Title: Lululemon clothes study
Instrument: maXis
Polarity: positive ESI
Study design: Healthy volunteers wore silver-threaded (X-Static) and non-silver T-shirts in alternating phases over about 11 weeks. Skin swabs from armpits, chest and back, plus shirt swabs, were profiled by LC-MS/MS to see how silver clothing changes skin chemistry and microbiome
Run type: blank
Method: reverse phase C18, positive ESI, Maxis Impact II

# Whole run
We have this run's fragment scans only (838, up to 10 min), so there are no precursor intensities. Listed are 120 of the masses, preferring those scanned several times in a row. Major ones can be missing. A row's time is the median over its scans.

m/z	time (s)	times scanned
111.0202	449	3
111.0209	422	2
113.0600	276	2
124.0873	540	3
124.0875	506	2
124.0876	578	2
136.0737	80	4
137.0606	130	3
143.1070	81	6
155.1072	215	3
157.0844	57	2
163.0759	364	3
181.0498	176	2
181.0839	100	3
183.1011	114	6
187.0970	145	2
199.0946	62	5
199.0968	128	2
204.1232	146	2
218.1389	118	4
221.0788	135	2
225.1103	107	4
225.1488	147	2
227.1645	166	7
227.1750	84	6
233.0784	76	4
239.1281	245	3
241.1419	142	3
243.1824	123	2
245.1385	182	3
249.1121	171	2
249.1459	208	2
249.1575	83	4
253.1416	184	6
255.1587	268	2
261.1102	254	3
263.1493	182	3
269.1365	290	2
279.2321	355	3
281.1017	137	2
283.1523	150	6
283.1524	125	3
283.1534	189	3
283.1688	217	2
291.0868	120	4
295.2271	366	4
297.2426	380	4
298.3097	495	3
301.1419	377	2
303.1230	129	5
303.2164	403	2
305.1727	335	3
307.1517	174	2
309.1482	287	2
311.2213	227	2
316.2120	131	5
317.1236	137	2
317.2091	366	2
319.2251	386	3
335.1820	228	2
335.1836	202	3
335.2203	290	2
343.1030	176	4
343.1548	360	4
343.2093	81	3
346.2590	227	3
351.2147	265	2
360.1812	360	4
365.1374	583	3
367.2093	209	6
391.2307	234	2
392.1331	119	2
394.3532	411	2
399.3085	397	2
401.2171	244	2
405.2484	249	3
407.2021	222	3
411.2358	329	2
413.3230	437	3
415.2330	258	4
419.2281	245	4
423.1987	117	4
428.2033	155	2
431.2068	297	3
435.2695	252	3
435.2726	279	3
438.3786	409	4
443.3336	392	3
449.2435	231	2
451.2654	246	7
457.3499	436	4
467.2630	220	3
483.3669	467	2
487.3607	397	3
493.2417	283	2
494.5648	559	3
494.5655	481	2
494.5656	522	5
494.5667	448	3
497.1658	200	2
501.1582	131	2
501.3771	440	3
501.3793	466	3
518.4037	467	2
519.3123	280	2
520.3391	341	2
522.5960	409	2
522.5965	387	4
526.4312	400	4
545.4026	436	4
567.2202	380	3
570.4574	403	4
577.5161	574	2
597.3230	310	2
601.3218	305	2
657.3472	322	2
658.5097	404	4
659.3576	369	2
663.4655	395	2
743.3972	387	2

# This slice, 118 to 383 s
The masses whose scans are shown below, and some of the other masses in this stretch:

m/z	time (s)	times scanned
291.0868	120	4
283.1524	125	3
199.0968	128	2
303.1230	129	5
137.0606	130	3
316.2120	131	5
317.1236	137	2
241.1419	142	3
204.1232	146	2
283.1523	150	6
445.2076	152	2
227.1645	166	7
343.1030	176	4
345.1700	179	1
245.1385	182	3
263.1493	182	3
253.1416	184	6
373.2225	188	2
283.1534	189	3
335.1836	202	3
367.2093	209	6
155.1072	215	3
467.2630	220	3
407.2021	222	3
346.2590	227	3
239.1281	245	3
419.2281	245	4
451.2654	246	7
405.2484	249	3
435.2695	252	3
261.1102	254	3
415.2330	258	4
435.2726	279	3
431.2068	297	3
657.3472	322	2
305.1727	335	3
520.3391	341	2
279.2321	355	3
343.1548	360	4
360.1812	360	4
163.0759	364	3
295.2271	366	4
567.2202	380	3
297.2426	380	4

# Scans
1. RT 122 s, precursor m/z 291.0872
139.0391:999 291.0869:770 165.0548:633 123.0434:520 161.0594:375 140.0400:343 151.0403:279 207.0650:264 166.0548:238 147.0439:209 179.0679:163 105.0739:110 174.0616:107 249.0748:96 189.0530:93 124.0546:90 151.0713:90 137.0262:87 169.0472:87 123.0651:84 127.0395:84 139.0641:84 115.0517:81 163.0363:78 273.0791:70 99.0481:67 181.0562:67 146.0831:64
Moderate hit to epicatechin, Oc1cc(O)c2c(c1)OC(c1ccc(O)c(O)c1)C(O)C2; C15H14O6 as [M+H]+. The formula is firmer than the structure. The isomer 3`,4,4`,5,7-Pentahydroxyflavan (Oc1cc(O)c2c(c1)OC(c1ccc(O)c(O)c1)CC2O) fits about as well. (Phenylpropanoids and polyketides / Flavonoids).
Peak formulas, by exact mass: 123.0434 = C7H7O2+ (loss of C8H8O4) | 139.0391 = C7H7O3+ (loss of C8H8O3) | 147.0439 = C9H7O2+ (loss of C6H8O4) | 151.0403 = C8H7O3+ (loss of C7H8O3) | 161.0594 = C10H9O2+ (loss of C5H6O4) | 165.0548 = C9H9O3+ (loss of C6H6O3) | 189.0530 = C11H9O3+ (loss of C4H6O3) | 207.0650 = C11H11O4+ (loss of C4H4O2) | 249.0748 = C13H13O5+ (loss of C2H2O) | 291.0869 = C15H15O6+ precursor

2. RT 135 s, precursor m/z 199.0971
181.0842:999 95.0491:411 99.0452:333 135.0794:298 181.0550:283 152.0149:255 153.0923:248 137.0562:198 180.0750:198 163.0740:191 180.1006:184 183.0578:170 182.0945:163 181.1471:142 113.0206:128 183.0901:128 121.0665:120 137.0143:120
The ion is C10H15O4+.
Structure candidates for C10H14O4 [M+H]+, most likely first: CC1OC(=O)C2=C(O)CCCC2C1O (14%) | CC1CC2C(=C(O)CCC2O)C(=O)O1 (8%) | not listed (78%)
Peak formulas, by exact mass: 95.0491 = C6H7O+ (loss of C4H8O3) | 99.0452 = C5H7O2+ (loss of C5H8O2) | 121.0665 = C8H9O+ (loss of C2H6O3) | 135.0794 = C9H11O+ (loss of CH2O2 + H2O) | 153.0923 = C9H13O2+ (loss of CH2O2) | 163.0740 = C10H11O2+ (loss of 2 H2O) | 181.0842 = C10H13O3+ (loss of H2O)

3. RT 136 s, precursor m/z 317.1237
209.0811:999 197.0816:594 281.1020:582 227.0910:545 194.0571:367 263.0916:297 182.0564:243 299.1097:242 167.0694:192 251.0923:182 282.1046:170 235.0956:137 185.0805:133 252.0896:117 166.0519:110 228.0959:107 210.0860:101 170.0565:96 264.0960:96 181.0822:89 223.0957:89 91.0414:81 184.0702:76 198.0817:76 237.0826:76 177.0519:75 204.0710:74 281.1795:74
Likely formula C14H20O8 ([M+H]+, ion C14H21O8+).
Peak formulas, by exact mass: 167.0694 = C9H11O3+ (loss of C5H10O5) | 185.0805 = C9H13O4+ (loss of C5H8O4) | 197.0816 = C10H13O4+ (loss of C4H8O4) | 209.0811 = C11H13O4+ (loss of C3H8O4) | 223.0957 = C12H15O4+ (loss of C2H6O4) | 227.0910 = C11H15O5+ (loss of C3H6O3) | 235.0956 = C13H15O4+ | 251.0923 = C13H15O5+ | 263.0916 = C14H15O5+ (loss of 3 H2O) | 281.1020 = C14H17O6+ (loss of 2 H2O) | 299.1097 = C14H19O7+ (loss of H2O)

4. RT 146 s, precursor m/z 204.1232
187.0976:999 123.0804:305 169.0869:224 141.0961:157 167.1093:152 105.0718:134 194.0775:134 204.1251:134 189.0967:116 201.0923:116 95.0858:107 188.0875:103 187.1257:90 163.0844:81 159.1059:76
Likely formula C9H14O4 ([M+NH4]+, ion C9H18NO4+).
Structure candidates for C9H14O4 [M+NH4]+, most likely first: 5-(2-Methylpropyl)tetrahydro-2-oxo-3-furancarboxylic acid, CC(C)CC1CC(C(=O)O)C(=O)O1 (12%) | 5-Butyltetrahydro-2-oxo-3-furancarboxylic acid, CCCCC1CC(C(=O)O)C(=O)O1 (5%) | 3-(Carboxymethyl)-2,2-dimethylcyclobutanecarboxylic acid, CC1(C)C(CC(=O)O)CC1C(=O)O (3%) | 4-butyl-5-oxooxolane-2-carboxylic acid, CCCCC1CC(C(=O)O)OC1=O (3%) | not listed (77%)
Peak formulas, by exact mass: 95.0858 = C7H11+ (loss of C2H7NO4) | 105.0718 = C8H9+ | 123.0804 = C8H11O+ | 169.0869 = C9H13O3+ (loss of H2O + NH3) | 187.0976 = C9H15O4+ (loss of NH3) | 204.1251 = C9H18NO4+ precursor

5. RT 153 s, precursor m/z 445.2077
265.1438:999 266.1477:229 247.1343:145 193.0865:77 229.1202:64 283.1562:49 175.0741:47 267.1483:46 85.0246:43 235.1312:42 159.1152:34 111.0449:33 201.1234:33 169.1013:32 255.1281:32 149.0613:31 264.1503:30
Level 3: C21H32O10 | [M+H]+ | CC(C=CC1(O)C2(C)COC1(C)CC(OC1OC(CO)C(O)C(O)C1O)C2)=CC(=O)O or isomer. Compound class: Lipids and lipid-like molecules / Prenol lipids.
Peak formulas, by exact mass: 111.0449 = C6H7O2+ | 193.0865 = C11H13O3+ | 229.1202 = C15H17O2+ | 235.1312 = C14H19O3+ | 247.1343 = C15H19O3+ (loss of C6H14O7) | 265.1438 = C15H21O4+ (loss of C6H12O6)

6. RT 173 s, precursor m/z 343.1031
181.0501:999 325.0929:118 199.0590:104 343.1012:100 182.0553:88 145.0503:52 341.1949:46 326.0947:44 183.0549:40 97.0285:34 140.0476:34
The ion is C15H19O9+.
Peak formulas, by exact mass: 145.0503 = C6H9O4+ (loss of C9H10O5) | 181.0501 = C9H9O4+ (loss of C6H10O5) | 199.0590 = C9H11O5+ (loss of C6H8O4) | 325.0929 = C15H17O8+ (loss of H2O) | 343.1012 = C15H19O9+ precursor

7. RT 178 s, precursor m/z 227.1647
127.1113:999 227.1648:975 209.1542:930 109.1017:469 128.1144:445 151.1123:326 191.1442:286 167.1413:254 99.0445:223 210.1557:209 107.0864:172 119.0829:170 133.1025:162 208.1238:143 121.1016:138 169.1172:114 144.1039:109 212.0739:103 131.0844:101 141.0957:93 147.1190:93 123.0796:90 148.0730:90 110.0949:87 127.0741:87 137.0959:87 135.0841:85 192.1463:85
The ion is C13H23O3+.
Peak formulas, by exact mass: 99.0445 = C5H7O2+ (loss of C8H16O) | 107.0864 = C8H11+ (loss of C5H12O3) | 109.1017 = C8H13+ (loss of C5H10O3) | 121.1016 = C9H13+ (loss of C4H10O3) | 123.0796 = C8H11O+ (loss of C5H12O2) | 127.0741 = C7H11O2+ (loss of C6H12O) | 127.1113 = C8H15O+ (loss of C5H8O2) | 131.0844 = C10H11+ | 133.1025 = C10H13+ | 137.0959 = C9H13O+ (loss of C4H10O2) | 151.1123 = C10H15O+ (loss of C3H8O2) | 167.1413 = C11H19O+ (loss of C2H4O2) | 191.1442 = C13H19O+ (loss of 2 H2O) | 209.1542 = C13H21O2+ (loss of H2O) | 227.1648 = C13H23O3+ precursor

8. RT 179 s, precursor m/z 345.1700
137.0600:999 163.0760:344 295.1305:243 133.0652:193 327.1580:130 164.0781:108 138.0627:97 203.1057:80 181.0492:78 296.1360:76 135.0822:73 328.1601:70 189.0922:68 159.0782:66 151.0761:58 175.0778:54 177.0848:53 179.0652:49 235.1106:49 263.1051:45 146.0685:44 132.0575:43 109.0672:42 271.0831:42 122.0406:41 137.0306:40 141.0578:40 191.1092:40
The ion is C20H25O5+. Class: Dibenzylbutane lignans.
Peak formulas, by exact mass: 133.0652 = C9H9O+ | 135.0822 = C9H11O+ | 137.0600 = C8H9O2+ | 151.0761 = C9H11O2+ (loss of C11H14O3) | 163.0760 = C10H11O2+ (loss of C10H14O3) | 181.0492 = C9H9O4+ (loss of C11H16O) | 189.0922 = C12H13O2+ (loss of C8H12O3) | 203.1057 = C13H15O2+ (loss of C7H10O3) | 235.1106 = C17H15O+ | 263.1051 = C18H15O2+ | 295.1305 = C19H19O3+ | 327.1580 = C20H23O4+ (loss of H2O)

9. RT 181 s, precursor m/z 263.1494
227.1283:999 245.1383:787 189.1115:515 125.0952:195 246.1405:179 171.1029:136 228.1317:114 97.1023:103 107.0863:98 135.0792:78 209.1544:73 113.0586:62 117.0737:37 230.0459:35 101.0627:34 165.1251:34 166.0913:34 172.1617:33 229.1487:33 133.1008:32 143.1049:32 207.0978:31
Likely formula C12H22O6 ([M+H]+, ion C12H23O6+). Class: Hydroxy acids and derivatives.
Peak formulas, by exact mass: 97.1023 = C7H13+ (loss of C5H10O6) | 107.0863 = C8H11+ | 113.0586 = C6H9O2+ (loss of C6H14O4) | 125.0952 = C8H13O+ (loss of C4H10O5) | 135.0792 = C9H11O+ | 171.1029 = C9H15O3+ (loss of C3H8O3) | 189.1115 = C9H17O4+ (loss of C3H6O2) | 227.1283 = C12H19O4+ (loss of 2 H2O) | 245.1383 = C12H21O5+ (loss of H2O)

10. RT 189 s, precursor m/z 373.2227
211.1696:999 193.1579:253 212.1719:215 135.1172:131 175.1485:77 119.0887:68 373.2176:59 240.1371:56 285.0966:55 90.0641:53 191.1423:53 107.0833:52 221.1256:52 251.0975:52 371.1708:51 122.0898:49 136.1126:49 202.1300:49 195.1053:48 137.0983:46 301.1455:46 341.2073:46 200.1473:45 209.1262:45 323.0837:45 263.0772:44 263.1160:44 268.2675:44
Likely formula C19H32O7 ([M+H]+, ion C19H33O7+). Class: Fatty Acyls.
Peak formulas, by exact mass: 135.1172 = C10H15+ | 175.1485 = C13H19+ (loss of C6H14O7) | 191.1423 = C13H19O+ (loss of C6H14O6) | 193.1579 = C13H21O+ (loss of C6H12O6) | 211.1696 = C13H23O2+ (loss of C6H10O5)

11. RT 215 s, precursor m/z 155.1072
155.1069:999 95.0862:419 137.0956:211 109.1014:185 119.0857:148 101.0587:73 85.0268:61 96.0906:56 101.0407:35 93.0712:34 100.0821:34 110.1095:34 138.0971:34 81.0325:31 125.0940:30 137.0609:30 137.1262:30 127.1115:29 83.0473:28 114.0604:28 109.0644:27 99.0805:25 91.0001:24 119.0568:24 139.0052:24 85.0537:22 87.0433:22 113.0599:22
The ion is C9H15O2+.
Peak formulas, by exact mass: 81.0325 = C5H5O+ (loss of C4H10O) | 85.0268 = C4H5O2+ (loss of C5H10) | 87.0433 = C4H7O2+ (loss of C5H8) | 93.0712 = C7H9+ (loss of C2H6O2) | 95.0862 = C7H11+ (loss of C2H4O2) | 99.0805 = C6H11O+ (loss of C3H4O) | 101.0587 = C5H9O2+ (loss of C4H6) | 109.0644 = C7H9O+ (loss of C2H6O) | 109.1014 = C8H13+ (loss of CH2O2) | 113.0599 = C6H9O2+ (loss of C3H6) | 119.0857 = C9H11+ (loss of 2 H2O) | 127.1115 = C8H15O+ (loss of CO) | 137.0956 = C9H13O+ (loss of H2O) | 155.1069 = C9H15O2+ precursor

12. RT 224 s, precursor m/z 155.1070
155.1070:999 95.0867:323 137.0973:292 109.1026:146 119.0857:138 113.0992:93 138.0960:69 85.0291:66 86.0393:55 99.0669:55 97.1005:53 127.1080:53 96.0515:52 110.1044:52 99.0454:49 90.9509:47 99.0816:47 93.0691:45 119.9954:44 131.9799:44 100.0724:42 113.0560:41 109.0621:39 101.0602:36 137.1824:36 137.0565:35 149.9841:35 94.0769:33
Likely formula C9H14O2 ([M+H]+, ion C9H15O2+). Class: Lactones.
Structure candidates for C9H14O2 [M+H]+, most likely first: Octahydrocoumarin, trans-(-)-, O=C1CCC2CCCCC2O1 (33%) | 5-pent-1-enyloxolan-2-one, CCCC=CC1CCC(=O)O1 (18%) | 5-(3-methylbut-1-enyl)oxolan-2-one, CC(C)C=CC1CCC(=O)O1 (5%) | 5-(2,2-dimethylcyclopropyl)oxolan-2-one, CC1(C)CC1C1CCC(=O)O1 (3%) | not listed (41%)
Peak formulas, by exact mass: 85.0291 = C4H5O2+ (loss of C5H10) | 93.0691 = C7H9+ (loss of C2H6O2) | 95.0867 = C7H11+ (loss of C2H4O2) | 97.1005 = C7H13+ (loss of C2H2O2) | 99.0454 = C5H7O2+ (loss of C4H8) | 99.0816 = C6H11O+ (loss of C3H4O) | 101.0602 = C5H9O2+ (loss of C4H6) | 109.1026 = C8H13+ (loss of CH2O2) | 119.0857 = C9H11+ (loss of 2 H2O) | 137.0973 = C9H13O+ (loss of H2O) | 155.1070 = C9H15O2+ precursor

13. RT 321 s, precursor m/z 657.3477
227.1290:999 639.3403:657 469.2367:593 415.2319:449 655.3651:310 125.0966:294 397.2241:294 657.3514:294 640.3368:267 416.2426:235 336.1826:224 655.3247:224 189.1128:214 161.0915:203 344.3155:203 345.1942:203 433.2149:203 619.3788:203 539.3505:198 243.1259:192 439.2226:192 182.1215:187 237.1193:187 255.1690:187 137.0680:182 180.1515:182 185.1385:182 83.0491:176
Level 4: C38H45FN4O5 | [M+H]+.
Peak formulas, by exact mass: 83.0491 = C5H7O+ | 125.0966 = C8H13O+ | 161.0915 = C6H13N2O3+ | 185.1385 = C8H17N4O+ | 237.1193 = C7H17N4O5+ | 336.1826 = C18H26NO5+ | 639.3403 = C38H44FN4O4+ (loss of H2O) | 657.3514 = C38H46FN4O5+ precursor

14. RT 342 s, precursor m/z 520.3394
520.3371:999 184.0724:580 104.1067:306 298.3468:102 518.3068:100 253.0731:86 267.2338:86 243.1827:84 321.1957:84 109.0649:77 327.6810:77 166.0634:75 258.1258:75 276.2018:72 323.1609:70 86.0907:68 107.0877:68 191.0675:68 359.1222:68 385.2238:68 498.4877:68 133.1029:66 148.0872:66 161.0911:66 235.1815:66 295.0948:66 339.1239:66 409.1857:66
Fragments are those of a lysophosphatidylcholine. Mass fits LPC 18:2, C26H50NO7P, as [M+H]+. Double-bond position and branching are not determined.
Peak formulas, by exact mass: 104.1067 = C5H14NO+ | 109.0649 = C7H9O+ | 133.1029 = C10H13+ | 184.0724 = C5H15NO4P+ | 267.2338 = C17H31O2+ | 295.0948 = C11H20O7P+ | 298.3468 = C20H44N+ | 323.1609 = C14H28O6P+ (loss of C12H23NO) | 520.3371 = C26H51NO7P+ precursor

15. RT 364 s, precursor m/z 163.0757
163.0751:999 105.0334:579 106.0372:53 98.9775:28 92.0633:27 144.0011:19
The ion is C10H11O2+. May be an in-source fragment.
Peak formulas, by exact mass: 105.0334 = C7H5O+ (loss of C3H6O) | 163.0751 = C10H11O2+ precursor

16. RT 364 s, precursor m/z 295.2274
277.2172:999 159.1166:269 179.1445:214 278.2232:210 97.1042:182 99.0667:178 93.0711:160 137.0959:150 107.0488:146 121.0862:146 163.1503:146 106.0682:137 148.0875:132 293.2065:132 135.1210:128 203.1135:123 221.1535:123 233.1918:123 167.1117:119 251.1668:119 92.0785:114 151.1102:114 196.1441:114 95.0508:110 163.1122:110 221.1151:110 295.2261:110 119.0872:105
The ion is C18H31O3+.
Peak formulas, by exact mass: 93.0711 = C7H9+ | 95.0508 = C6H7O+ | 107.0488 = C7H7O+ (loss of C11H24O2) | 119.0872 = C9H11+ (loss of C9H20O3) | 121.0862 = C5H13O3+ (loss of C13H18) | 137.0959 = C9H13O+ (loss of C9H18O2) | 151.1102 = C10H15O+ (loss of C8H16O2) | 159.1166 = C12H15+ | 163.1122 = C11H15O+ (loss of C7H16O2) | 179.1445 = C12H19O+ (loss of C6H12O2) | 221.1535 = C14H21O2+ (loss of C4H10O) | 233.1918 = C16H25O+ (loss of C2H6O2) | 251.1668 = C15H23O3+ (loss of C3H8) | 277.2172 = C18H29O2+ (loss of H2O) | 295.2261 = C18H31O3+ precursor

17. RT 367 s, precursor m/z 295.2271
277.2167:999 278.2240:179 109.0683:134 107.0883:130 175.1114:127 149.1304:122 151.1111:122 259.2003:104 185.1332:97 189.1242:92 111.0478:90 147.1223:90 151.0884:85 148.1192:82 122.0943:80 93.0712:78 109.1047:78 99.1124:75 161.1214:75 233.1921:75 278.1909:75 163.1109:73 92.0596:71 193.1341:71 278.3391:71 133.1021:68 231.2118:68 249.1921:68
The ion is C18H31O3+.
Peak formulas, by exact mass: 93.0712 = C7H9+ | 133.1021 = C10H13+ (loss of C8H18O3) | 151.1111 = C10H15O+ (loss of C8H16O2) | 163.1109 = C11H15O+ (loss of C7H16O2) | 231.2118 = C17H27+ (loss of CH2O2 + H2O) | 233.1921 = C16H25O+ (loss of C2H6O2) | 277.2167 = C18H29O2+ (loss of H2O)

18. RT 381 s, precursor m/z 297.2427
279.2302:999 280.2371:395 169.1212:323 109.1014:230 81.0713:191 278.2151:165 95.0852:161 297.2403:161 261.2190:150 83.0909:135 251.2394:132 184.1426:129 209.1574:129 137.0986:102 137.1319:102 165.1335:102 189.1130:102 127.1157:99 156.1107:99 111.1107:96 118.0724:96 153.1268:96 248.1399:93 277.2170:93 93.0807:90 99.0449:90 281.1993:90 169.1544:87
The ion is C18H33O3+.
Peak formulas, by exact mass: 81.0713 = C6H9+ | 95.0852 = C7H11+ | 99.0449 = C5H7O2+ (loss of C13H26O) | 109.1014 = C8H13+ (loss of C10H20O3) | 137.1319 = C10H17+ (loss of C8H16O3) | 153.1268 = C10H17O+ (loss of C8H16O2) | 169.1212 = C10H17O2+ (loss of C8H16O) | 251.2394 = C17H31O+ (loss of CH2O2) | 261.2190 = C18H29O+ (loss of 2 H2O) | 279.2302 = C18H31O2+ (loss of H2O) | 297.2403 = C18H33O3+ precursor

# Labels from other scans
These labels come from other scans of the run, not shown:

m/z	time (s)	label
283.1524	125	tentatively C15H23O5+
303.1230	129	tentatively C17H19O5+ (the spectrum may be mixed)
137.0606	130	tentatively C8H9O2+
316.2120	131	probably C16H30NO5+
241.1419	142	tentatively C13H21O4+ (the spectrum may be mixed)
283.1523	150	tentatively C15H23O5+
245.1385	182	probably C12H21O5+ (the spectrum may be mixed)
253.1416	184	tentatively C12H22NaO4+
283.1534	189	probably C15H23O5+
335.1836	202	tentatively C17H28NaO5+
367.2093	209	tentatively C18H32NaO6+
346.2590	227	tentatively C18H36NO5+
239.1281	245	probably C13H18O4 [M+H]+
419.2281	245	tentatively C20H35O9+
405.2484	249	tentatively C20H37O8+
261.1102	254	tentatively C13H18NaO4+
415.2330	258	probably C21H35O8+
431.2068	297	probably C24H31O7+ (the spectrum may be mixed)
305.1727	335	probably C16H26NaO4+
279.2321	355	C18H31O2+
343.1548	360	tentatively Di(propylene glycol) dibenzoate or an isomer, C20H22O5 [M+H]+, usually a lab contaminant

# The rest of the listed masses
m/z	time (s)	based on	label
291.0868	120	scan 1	tentatively epicatechin or an isomer, C15H14O6 [M+H]+
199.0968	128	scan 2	C10H15O4+
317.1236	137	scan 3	probably C14H20O8 [M+H]+
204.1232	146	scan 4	probably C9H14O4 [M+NH4]+
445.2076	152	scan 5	tentatively CC(C=CC1(O)C2(C)COC1(C)CC(OC1OC(CO)C(O)C(O)C1O)C2)=CC(=O)O or an isomer, C21H32O10 [M+H]+
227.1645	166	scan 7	C13H23O3+
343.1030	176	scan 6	C15H19O9+
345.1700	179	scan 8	C20H25O5+
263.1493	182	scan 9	probably C12H22O6 [M+H]+
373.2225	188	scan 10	probably C19H32O7 [M+H]+
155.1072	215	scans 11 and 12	probably C9H14O2 [M+H]+
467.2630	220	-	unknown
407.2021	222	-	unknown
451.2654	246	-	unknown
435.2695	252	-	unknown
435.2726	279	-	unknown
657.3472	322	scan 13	probably C38H45FN4O5 [M+H]+
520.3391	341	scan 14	LPC 18:2, C26H50NO7P [M+H]+
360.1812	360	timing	probably [M+NH4]+ of the molecule that gives 343.1548 (tentatively Di(propylene glycol) dibenzoate or an isomer), usually a lab contaminant
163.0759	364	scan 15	C10H11O2+
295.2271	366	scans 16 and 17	C18H31O3+
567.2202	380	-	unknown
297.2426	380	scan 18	C18H33O3+

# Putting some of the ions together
- At 360 s, 2 masses probably come from one molecule, tentatively Di(propylene glycol) dibenzoate or an isomer (C20H22O5), usually a lab contaminant: 343.1548 [M+H]+ and 360.1812 [M+NH4]+.